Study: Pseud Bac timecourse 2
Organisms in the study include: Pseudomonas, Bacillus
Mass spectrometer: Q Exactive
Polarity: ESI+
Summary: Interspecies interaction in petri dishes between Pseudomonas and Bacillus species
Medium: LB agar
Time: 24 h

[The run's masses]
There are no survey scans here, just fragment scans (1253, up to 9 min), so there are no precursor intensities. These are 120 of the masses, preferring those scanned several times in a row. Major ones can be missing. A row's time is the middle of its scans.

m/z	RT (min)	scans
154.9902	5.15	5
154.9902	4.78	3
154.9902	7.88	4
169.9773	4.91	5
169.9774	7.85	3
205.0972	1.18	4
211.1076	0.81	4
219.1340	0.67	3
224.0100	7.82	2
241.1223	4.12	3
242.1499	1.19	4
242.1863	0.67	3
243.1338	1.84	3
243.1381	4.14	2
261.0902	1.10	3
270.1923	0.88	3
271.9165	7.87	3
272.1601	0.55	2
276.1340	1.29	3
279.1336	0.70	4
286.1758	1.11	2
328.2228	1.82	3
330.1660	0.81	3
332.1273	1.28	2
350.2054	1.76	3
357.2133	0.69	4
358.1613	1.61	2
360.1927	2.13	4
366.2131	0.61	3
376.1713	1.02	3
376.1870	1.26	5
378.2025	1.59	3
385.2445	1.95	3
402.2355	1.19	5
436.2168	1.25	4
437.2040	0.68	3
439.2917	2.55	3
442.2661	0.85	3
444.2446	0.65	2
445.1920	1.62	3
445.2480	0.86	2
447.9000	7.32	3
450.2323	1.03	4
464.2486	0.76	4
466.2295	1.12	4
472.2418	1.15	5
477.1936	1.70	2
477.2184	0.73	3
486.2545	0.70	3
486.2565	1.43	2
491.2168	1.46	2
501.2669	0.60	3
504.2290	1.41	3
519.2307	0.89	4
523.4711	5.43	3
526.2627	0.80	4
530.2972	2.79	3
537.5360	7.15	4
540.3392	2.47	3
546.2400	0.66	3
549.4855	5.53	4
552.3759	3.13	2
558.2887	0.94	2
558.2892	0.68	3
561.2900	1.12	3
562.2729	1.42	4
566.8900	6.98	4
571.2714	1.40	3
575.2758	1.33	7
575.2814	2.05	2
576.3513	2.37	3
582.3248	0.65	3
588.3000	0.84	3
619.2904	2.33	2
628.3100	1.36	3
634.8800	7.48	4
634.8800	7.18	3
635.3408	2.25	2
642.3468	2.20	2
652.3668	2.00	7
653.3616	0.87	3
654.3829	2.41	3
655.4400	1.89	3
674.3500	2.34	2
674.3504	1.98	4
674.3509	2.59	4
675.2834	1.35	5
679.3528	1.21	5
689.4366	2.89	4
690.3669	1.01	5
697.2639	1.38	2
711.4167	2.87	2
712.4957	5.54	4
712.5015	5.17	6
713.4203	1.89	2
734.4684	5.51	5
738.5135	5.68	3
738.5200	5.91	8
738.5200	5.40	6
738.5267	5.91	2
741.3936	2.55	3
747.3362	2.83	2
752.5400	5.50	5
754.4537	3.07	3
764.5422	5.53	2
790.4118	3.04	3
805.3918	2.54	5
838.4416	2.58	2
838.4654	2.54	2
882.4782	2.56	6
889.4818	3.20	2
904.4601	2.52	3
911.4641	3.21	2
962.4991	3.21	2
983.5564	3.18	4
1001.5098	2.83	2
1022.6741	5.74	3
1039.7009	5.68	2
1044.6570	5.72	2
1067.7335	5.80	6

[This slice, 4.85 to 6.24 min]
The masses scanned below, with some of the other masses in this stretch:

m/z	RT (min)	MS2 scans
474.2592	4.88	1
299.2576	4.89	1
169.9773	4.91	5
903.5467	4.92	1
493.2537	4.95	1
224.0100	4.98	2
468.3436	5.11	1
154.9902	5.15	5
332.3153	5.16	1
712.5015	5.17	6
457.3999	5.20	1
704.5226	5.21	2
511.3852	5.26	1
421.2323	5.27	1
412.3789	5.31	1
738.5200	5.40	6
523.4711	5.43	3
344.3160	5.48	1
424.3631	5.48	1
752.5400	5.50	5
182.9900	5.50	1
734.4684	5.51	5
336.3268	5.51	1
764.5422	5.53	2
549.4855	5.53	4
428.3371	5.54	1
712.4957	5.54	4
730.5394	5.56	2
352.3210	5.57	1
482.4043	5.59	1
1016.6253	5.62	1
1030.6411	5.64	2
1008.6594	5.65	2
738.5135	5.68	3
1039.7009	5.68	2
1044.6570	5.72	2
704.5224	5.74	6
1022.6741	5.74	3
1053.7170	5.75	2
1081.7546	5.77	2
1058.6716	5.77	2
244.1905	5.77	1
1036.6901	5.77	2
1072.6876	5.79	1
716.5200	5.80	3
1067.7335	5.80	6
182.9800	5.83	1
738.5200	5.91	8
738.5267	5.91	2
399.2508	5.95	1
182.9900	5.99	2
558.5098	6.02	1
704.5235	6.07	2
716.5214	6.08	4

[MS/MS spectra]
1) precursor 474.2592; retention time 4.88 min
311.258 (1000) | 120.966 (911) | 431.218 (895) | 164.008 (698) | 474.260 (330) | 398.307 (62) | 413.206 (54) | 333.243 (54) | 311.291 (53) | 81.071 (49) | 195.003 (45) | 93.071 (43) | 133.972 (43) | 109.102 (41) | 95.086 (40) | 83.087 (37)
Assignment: C21H42NNaO7P+; most likely C21H42NO7P as [M+Na]+. No structure assigned. Class: Glycerophospholipids.
Peak formulas, by exact mass:
m/z 81.071 C6H9+
m/z 93.071 C7H9+
m/z 95.086 C7H11+
m/z 109.102 C8H13+
m/z 164.008 C2H8NNaO4P+
m/z 195.003 C3H9NaO6P+
m/z 311.258 C19H35O3+
m/z 413.206 C19H35NaO6P+ (loss of C2H7NO)
m/z 431.218 C19H37NaO7P+ (loss of C2H5N)
m/z 474.260 C21H42NNaO7P+ precursor

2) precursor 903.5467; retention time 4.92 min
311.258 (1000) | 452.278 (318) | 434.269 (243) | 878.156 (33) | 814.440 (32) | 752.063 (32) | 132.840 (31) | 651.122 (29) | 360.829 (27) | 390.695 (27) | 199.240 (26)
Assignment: Elutes with scan 1, and the two masses fit one molecule, C21H42NO7P, as [M+Na]+ there and [2M+H]+ here. So this ion is probably C42H85N2O14P2+.
Peak formulas, by exact mass:
m/z 311.258 C19H35O3+
m/z 434.269 C28H36NO3+

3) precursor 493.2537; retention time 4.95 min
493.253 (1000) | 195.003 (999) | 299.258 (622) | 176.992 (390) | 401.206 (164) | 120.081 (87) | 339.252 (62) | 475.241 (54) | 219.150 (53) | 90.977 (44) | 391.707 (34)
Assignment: [M+Na]+ of LPG 15:0, C21H43O9P.
Peak formulas, by exact mass:
m/z 176.992 C3H7NaO5P+
m/z 195.003 C3H9NaO6P+
m/z 299.258 C18H35O3+
m/z 401.206 C18H35NaO6P+ (loss of C3H8O3)
m/z 475.241 C21H41NaO8P+ (loss of H2O)
m/z 493.253 C21H43NaO9P+ precursor

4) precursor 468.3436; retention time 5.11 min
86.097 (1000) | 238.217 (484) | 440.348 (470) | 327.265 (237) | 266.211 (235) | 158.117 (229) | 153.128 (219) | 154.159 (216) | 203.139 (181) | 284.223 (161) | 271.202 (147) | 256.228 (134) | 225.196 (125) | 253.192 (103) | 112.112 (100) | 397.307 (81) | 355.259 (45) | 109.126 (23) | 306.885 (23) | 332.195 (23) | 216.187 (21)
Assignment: Ion formula C25H46N3O5+; adduct and structure open. Class: Peptidomimetics.
Peak formulas, by exact mass:
m/z 86.097 C5H12N+
m/z 112.112 C7H14N+
m/z 153.128 C10H17O+
m/z 154.159 C10H20N+
m/z 158.117 C8H16NO2+
m/z 203.139 C9H19N2O3+
m/z 225.196 C13H25N2O+
m/z 238.217 C15H28NO+
m/z 253.192 C14H25N2O2+
m/z 256.228 C15H30NO2+
m/z 266.211 C16H28NO2+
m/z 271.202 C14H27N2O3+
m/z 284.223 C16H30NO3+
m/z 327.265 C18H35N2O3+
m/z 355.259 C19H35N2O4+
m/z 397.307 C22H41N2O4+ (loss of C3H5NO)
m/z 440.348 C24H46N3O4+ (loss of CO)

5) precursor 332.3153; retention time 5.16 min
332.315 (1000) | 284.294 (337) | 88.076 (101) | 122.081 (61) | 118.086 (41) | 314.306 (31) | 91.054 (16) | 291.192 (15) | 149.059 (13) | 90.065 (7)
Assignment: Tentative composition C19H42NO3+.
Structure candidates for C19H42NO3 [M]+, most likely first:
CCCCCCCCCCCCCCC[N+](O)(CCO)CCO (in silico) (14%)
other (86%)
Peak formulas, by exact mass:
m/z 88.076 C4H10NO+
m/z 91.054 C7H7+
m/z 118.086 C5H12NO2+
m/z 122.081 C4H12NO3+
m/z 284.294 C18H38NO+ (loss of CH4O2)
m/z 314.306 C19H40NO2+ (loss of H2O)
m/z 332.315 C19H42NO3+ precursor

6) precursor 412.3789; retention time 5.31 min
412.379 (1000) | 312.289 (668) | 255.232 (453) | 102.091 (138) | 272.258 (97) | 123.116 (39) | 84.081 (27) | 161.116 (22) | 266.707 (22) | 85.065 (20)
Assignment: C25H50NO3+; most likely C25H49NO3 as [M+H]+. No structure assigned. Class: Fatty Acyls.
Structure candidates for C25H49NO3 [M+H]+, most likely first:
CCCCCCCCCCCCCC(=O)OCCN1C(C)(C)CC(O)CC1(C)C (in silico) (18%)
other (82%)
Peak formulas, by exact mass:
m/z 102.091 C5H12NO+
m/z 123.116 C9H15+
m/z 255.232 C16H31O2+
m/z 272.258 C16H34NO2+
m/z 312.289 C19H38NO2+
m/z 412.379 C25H50NO3+ precursor

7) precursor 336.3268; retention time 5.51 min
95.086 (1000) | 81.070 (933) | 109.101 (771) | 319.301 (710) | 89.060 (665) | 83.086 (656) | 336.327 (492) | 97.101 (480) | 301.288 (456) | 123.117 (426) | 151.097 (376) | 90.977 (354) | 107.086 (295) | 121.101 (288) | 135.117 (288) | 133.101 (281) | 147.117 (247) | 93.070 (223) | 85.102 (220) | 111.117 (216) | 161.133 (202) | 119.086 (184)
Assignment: C22H42NO+; most likely C22H41NO as [M+H]+. No structure assigned.
Peak formulas, by exact mass:
m/z 81.070 C6H9+
m/z 83.086 C6H11+
m/z 85.102 C6H13+
m/z 93.070 C7H9+
m/z 95.086 C7H11+
m/z 97.101 C7H13+
m/z 107.086 C8H11+
m/z 109.101 C8H13+
m/z 111.117 C8H15+
m/z 119.086 C9H11+
m/z 121.101 C9H13+
m/z 123.117 C9H15+
m/z 133.101 C10H13+
m/z 135.117 C10H15+
m/z 147.117 C11H15+
m/z 161.133 C12H17+
m/z 301.288 C22H37+ (loss of H2O + NH3)
m/z 319.301 C22H39O+ (loss of NH3)
m/z 336.327 C22H42NO+ precursor

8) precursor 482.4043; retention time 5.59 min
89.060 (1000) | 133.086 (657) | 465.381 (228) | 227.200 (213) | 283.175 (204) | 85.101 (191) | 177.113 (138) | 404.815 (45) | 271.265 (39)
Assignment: C25H56NO7+; most likely C25H52O7 as [M+NH4]+. No structure assigned. Class: Organooxygen compounds.
Peak formulas, by exact mass:
m/z 85.101 C6H13+
m/z 227.200 C14H27O2+
m/z 283.175 C12H27O7+
m/z 465.381 C25H53O7+ (loss of NH3)

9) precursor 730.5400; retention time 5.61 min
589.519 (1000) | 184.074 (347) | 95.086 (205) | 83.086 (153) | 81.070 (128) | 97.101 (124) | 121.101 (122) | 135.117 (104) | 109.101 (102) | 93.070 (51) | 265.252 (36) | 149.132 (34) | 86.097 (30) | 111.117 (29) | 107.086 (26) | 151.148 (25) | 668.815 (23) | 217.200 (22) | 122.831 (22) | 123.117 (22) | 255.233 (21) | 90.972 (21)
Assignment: Ion formula C40H77NO8P+; adduct and structure open. Class: Glycerophospholipids.
Peak formulas, by exact mass:
m/z 81.070 C6H9+
m/z 83.086 C6H11+
m/z 93.070 C7H9+
m/z 95.086 C7H11+
m/z 97.101 C7H13+
m/z 109.101 C8H13+
m/z 121.101 C9H13+
m/z 135.117 C10H15+
m/z 184.074 C5H15NO4P+
m/z 589.519 C38H69O4+

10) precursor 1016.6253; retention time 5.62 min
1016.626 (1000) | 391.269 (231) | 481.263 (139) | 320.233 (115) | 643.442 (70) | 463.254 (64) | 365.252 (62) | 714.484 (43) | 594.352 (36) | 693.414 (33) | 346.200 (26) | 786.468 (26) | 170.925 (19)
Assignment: C50H87N7NaO13+; most likely C50H87N7O13 as [M+Na]+. No structure assigned. Class: Peptidomimetics.
Structure candidates for C50H87N7O13 [M+Na]+, most likely first:
CC(C)CCCCCCCC1CC(=O)NC(CCC(=O)O)C(=O)NC(CC(C)C)C(=O)NC(CC(C)C)C(=O)NC(C(C)C)C(=O)NC(CC(=O)O)C(=O)NC(CC(C)C)C(=O)NC(C(C)C)C(=O)O1 (43%)
CCC(C)CCCCCCC1CC(=O)NC(CCC(=O)O)C(=O)NC(CC(C)C)C(=O)NC(CC(C)C)C(=O)NC(C(C)C)C(=O)NC(CC(=O)O)C(=O)NC(CC(C)C)C(=O)NC(C(C)C)C(=O)O1 (6%)
other (51%)
Peak formulas, by exact mass:
m/z 320.233 C18H30N3O2+
m/z 786.468 C41H64N5O10+
m/z 1016.626 C50H87N7NaO13+ precursor

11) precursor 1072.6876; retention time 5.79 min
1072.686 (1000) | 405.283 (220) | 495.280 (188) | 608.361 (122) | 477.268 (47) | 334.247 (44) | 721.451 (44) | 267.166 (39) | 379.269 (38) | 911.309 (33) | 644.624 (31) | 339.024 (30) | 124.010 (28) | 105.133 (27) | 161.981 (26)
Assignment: C54H95N7NaO13+; most likely C54H95N7O13 as [M+Na]+. No structure assigned. Class: Peptidomimetics.
Peak formulas, by exact mass:
m/z 267.166 C9H23N4O5+
m/z 334.247 C17H33N3NaO2+
m/z 1072.686 C54H95N7NaO13+ precursor

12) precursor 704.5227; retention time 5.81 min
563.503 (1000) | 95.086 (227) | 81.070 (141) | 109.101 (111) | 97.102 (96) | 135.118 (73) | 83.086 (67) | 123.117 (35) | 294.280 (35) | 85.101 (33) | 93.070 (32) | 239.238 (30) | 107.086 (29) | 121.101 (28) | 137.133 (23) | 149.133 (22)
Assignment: Lipid: PE 33:1 (C38H74NO8P, [M+H]+).
Peak formulas, by exact mass:
m/z 81.070 C6H9+
m/z 83.086 C6H11+
m/z 95.086 C7H11+
m/z 97.102 C7H13+
m/z 109.101 C8H13+
m/z 135.118 C10H15+
m/z 563.503 C36H67O4+

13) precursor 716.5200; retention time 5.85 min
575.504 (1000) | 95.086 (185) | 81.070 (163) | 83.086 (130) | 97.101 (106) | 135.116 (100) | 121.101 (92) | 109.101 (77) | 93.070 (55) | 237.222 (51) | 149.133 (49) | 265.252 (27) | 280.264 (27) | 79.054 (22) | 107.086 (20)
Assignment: [M+H]+ of PE 34:2, C39H74NO8P (rule-based lipid annotation).
Peak formulas, by exact mass:
m/z 81.070 C6H9+
m/z 83.086 C6H11+
m/z 93.070 C7H9+
m/z 95.086 C7H11+
m/z 97.101 C7H13+
m/z 109.101 C8H13+
m/z 121.101 C9H13+
m/z 135.116 C10H15+
m/z 149.133 C11H17+
m/z 237.222 C16H29O+
m/z 575.504 C37H67O4+

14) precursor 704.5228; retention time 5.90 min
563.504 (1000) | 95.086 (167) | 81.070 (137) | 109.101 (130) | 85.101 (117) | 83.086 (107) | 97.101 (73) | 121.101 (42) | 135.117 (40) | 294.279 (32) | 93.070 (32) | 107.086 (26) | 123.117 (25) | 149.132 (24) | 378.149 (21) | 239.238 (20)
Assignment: Lipid: PE 33:1 (C38H74NO8P, [M+H]+). Only the total of carbons and double bonds is known.
Peak formulas, by exact mass:
m/z 81.070 C6H9+
m/z 83.086 C6H11+
m/z 85.101 C6H13+
m/z 95.086 C7H11+
m/z 97.101 C7H13+
m/z 109.101 C8H13+
m/z 121.101 C9H13+
m/z 563.504 C36H67O4+

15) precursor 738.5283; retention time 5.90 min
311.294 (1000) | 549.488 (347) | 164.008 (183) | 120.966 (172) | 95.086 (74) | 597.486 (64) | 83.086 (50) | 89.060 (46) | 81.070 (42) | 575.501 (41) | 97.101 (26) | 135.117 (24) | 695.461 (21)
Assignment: Fragments are those of a phosphatidylglycerol (or its isomer BMP). Mass fits PG 32:1, C38H73O10P, as [M+NH4]+.
Peak formulas, by exact mass:
m/z 81.070 C6H9+
m/z 83.086 C6H11+
m/z 95.086 C7H11+
m/z 311.294 C20H39O2+
m/z 549.488 C35H65O4+
m/z 575.501 C37H67O4+
m/z 597.486 C32H70O7P+

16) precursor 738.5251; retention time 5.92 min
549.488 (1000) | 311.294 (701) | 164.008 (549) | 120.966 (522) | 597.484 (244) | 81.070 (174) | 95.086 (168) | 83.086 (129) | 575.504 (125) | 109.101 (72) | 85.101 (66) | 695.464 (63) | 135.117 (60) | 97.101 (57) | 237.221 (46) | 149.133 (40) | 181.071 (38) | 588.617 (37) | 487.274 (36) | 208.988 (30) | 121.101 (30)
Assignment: Level 3: PG 32:1 | C38H73O10P | [M+NH4]+.
Peak formulas, by exact mass:
m/z 81.070 C6H9+
m/z 83.086 C6H11+
m/z 85.101 C6H13+
m/z 95.086 C7H11+
m/z 97.101 C7H13+
m/z 109.101 C8H13+
m/z 135.117 C10H15+
m/z 149.133 C11H17+
m/z 237.221 C16H29O+
m/z 311.294 C20H39O2+
m/z 549.488 C35H65O4+
m/z 575.504 C37H67O4+
m/z 597.484 C32H70O7P+

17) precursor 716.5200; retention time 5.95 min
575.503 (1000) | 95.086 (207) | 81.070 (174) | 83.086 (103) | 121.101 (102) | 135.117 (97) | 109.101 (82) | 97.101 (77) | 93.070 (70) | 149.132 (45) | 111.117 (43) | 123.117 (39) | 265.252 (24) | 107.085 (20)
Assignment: Fragments are those of a phosphatidylethanolamine. Mass fits PE 34:2, C39H74NO8P, as [M+H]+. Only the total of carbons and double bonds is known.
Peak formulas, by exact mass:
m/z 81.070 C6H9+
m/z 83.086 C6H11+
m/z 93.070 C7H9+
m/z 95.086 C7H11+
m/z 97.101 C7H13+
m/z 109.101 C8H13+
m/z 111.117 C8H15+
m/z 121.101 C9H13+
m/z 135.117 C10H15+
m/z 149.132 C11H17+
m/z 575.503 C37H67O4+

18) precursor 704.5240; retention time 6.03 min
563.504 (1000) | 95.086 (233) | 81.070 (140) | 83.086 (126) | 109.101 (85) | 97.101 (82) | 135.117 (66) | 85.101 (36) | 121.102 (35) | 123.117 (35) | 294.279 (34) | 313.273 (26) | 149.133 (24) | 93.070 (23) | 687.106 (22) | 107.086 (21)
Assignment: Level 3: PE 33:1 | C38H74NO8P | [M+H]+. Only the total of carbons and double bonds is known.
Peak formulas, by exact mass:
m/z 81.070 C6H9+
m/z 83.086 C6H11+
m/z 95.086 C7H11+
m/z 97.101 C7H13+
m/z 109.101 C8H13+
m/z 135.117 C10H15+
m/z 563.504 C36H67O4+

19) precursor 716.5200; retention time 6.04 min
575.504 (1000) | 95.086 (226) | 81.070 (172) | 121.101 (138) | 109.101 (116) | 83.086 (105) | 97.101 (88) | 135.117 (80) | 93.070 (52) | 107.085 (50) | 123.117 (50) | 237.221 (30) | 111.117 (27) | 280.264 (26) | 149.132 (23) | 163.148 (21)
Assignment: [M+H]+ of PE 34:2, C39H74NO8P (rule-based lipid annotation). Sum composition; the individual chains are not resolved.
Peak formulas, by exact mass:
m/z 81.070 C6H9+
m/z 83.086 C6H11+
m/z 93.070 C7H9+
m/z 95.086 C7H11+
m/z 97.101 C7H13+
m/z 107.085 C8H11+
m/z 109.101 C8H13+
m/z 121.101 C9H13+
m/z 123.117 C9H15+
m/z 135.117 C10H15+
m/z 575.504 C37H67O4+

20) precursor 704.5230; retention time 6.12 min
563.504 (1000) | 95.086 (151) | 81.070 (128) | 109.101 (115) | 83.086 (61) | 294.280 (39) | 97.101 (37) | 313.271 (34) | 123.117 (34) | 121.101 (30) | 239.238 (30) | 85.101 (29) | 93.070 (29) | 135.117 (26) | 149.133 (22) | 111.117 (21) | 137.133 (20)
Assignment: Level 3: PE 33:1 | C38H74NO8P | [M+H]+. Sum composition; the individual chains are not resolved.
Peak formulas, by exact mass:
m/z 81.070 C6H9+
m/z 83.086 C6H11+
m/z 95.086 C7H11+
m/z 109.101 C8H13+
m/z 563.504 C36H67O4+

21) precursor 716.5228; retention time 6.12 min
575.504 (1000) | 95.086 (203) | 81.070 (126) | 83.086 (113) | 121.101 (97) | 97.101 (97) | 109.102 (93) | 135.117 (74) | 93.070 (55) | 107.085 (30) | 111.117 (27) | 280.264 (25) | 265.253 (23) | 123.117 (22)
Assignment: Level 3: PE 34:2 | C39H74NO8P | [M+H]+. Only the total of carbons and double bonds is known.
Peak formulas, by exact mass:
m/z 81.070 C6H9+
m/z 83.086 C6H11+
m/z 93.070 C7H9+
m/z 95.086 C7H11+
m/z 97.101 C7H13+
m/z 109.102 C8H13+
m/z 121.101 C9H13+
m/z 135.117 C10H15+
m/z 575.504 C37H67O4+

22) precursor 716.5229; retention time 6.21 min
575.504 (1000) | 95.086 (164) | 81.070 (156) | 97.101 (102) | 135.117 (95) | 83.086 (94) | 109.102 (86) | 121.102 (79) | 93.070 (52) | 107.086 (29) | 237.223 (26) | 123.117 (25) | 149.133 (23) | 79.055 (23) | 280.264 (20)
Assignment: Level 3: PE 34:2 | C39H74NO8P | [M+H]+.
Peak formulas, by exact mass:
m/z 81.070 C6H9+
m/z 83.086 C6H11+
m/z 93.070 C7H9+
m/z 95.086 C7H11+
m/z 97.101 C7H13+
m/z 109.102 C8H13+
m/z 121.102 C9H13+
m/z 135.117 C10H15+
m/z 575.504 C37H67O4+

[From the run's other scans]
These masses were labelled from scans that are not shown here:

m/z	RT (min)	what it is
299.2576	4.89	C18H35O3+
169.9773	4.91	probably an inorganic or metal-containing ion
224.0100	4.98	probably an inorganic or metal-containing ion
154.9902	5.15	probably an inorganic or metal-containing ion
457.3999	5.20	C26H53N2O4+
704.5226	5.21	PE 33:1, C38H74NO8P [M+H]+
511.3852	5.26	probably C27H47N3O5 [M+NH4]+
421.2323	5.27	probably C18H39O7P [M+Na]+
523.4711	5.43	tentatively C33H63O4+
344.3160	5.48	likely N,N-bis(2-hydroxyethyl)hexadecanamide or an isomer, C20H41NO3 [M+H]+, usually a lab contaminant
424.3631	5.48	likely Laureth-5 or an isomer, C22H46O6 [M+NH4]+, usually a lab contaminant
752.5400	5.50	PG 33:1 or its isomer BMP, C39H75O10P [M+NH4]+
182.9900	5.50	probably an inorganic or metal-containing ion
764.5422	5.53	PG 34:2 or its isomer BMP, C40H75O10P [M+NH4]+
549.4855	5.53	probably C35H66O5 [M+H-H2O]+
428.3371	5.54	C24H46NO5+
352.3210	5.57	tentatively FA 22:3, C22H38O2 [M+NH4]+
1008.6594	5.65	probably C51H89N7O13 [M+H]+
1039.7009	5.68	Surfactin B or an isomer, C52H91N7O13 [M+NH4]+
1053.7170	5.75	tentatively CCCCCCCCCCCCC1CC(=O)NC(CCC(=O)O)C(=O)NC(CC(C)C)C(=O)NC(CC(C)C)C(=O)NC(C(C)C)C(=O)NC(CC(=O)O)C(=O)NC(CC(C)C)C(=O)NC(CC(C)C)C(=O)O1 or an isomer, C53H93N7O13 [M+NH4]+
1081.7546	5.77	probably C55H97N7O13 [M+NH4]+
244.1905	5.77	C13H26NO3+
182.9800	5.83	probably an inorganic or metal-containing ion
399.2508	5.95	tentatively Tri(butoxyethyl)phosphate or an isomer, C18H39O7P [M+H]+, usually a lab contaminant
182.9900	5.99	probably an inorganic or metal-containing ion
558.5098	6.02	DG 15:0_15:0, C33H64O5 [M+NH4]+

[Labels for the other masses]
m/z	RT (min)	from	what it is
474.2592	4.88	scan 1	probably C21H42NO7P [M+Na]+
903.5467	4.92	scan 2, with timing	probably [2M+H]+ of the molecule that gives 474.2592 (C21H42NO7P)
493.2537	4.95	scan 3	LPG 15:0, C21H43O9P [M+Na]+
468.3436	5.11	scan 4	C25H46N3O5+
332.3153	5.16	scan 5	tentatively C19H42NO3+
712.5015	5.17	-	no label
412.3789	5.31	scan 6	probably C25H49NO3 [M+H]+
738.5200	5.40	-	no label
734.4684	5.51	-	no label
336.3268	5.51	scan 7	probably C22H41NO [M+H]+
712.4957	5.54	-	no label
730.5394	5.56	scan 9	C40H77NO8P+
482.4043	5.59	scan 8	probably C25H52O7 [M+NH4]+
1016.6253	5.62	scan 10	probably C50H87N7O13 [M+Na]+
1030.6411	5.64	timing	probably [M+Na]+ of the molecule that gives 1008.6594 (C51H89N7O13)
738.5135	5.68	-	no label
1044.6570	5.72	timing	probably [M+Na]+ of the molecule that gives 1039.7009 (Surfactin B or an isomer)
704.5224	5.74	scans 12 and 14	PE 33:1, C38H74NO8P [M+H]+
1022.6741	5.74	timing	probably [M+H]+ of the molecule that gives 1039.7009 (Surfactin B or an isomer)
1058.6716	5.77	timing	probably [M+Na]+ of the molecule that gives 1053.7170 (C53H93N7O13)
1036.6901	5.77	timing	probably [M+H]+ of the molecule that gives 1053.7170 (C53H93N7O13)
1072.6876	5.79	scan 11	probably C54H95N7O13 [M+Na]+
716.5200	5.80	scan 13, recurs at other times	PE 34:2, C39H74NO8P [M+H]+ (perhaps background, or a peak's tail)
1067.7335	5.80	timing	probably [M+NH4]+ of the molecule that gives 1072.6876 (C54H95N7O13)
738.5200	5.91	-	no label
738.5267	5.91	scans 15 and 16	PG 32:1 or its isomer BMP, C38H73O10P [M+NH4]+
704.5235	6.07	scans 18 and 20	PE 33:1, C38H74NO8P [M+H]+
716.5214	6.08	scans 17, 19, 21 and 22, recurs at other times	PE 34:2, C39H74NO8P [M+H]+ (perhaps background, or a peak's tail)

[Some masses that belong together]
- At 4.88 min, 2 masses probably come from one molecule, C21H42NO7P: 474.2592 [M+Na]+ and 903.5467 [2M+H]+.
- At 5.65 min, 2 masses probably come from one molecule, C51H89N7O13: 1008.6594 [M+H]+ and 1030.6411 [M+Na]+.
- At 5.68 min, 3 masses probably come from one molecule, Surfactin B or an isomer (C52H91N7O13): 1039.7009 [M+NH4]+, 1022.6741 [M+H]+ and 1044.6570 [M+Na]+.
- At 5.75 min, 3 masses probably come from one molecule, tentatively CCCCCCCCCCCCC1CC(=O)NC(CCC(=O)O)C(=O)NC(CC(C)C)C(=O)NC(CC(C)C)C(=O)NC(C(C)C)C(=O)NC(CC(=O)O)C(=O)NC(CC(C)C)C(=O)NC(CC(C)C)C(=O)O1 or an isomer (C53H93N7O13): 1053.7170 [M+NH4]+, 1036.6901 [M+H]+ and 1058.6716 [M+Na]+.
- At 5.79 min, 2 masses probably come from one molecule, C54H95N7O13: 1072.6876 [M+Na]+ and 1067.7335 [M+NH4]+.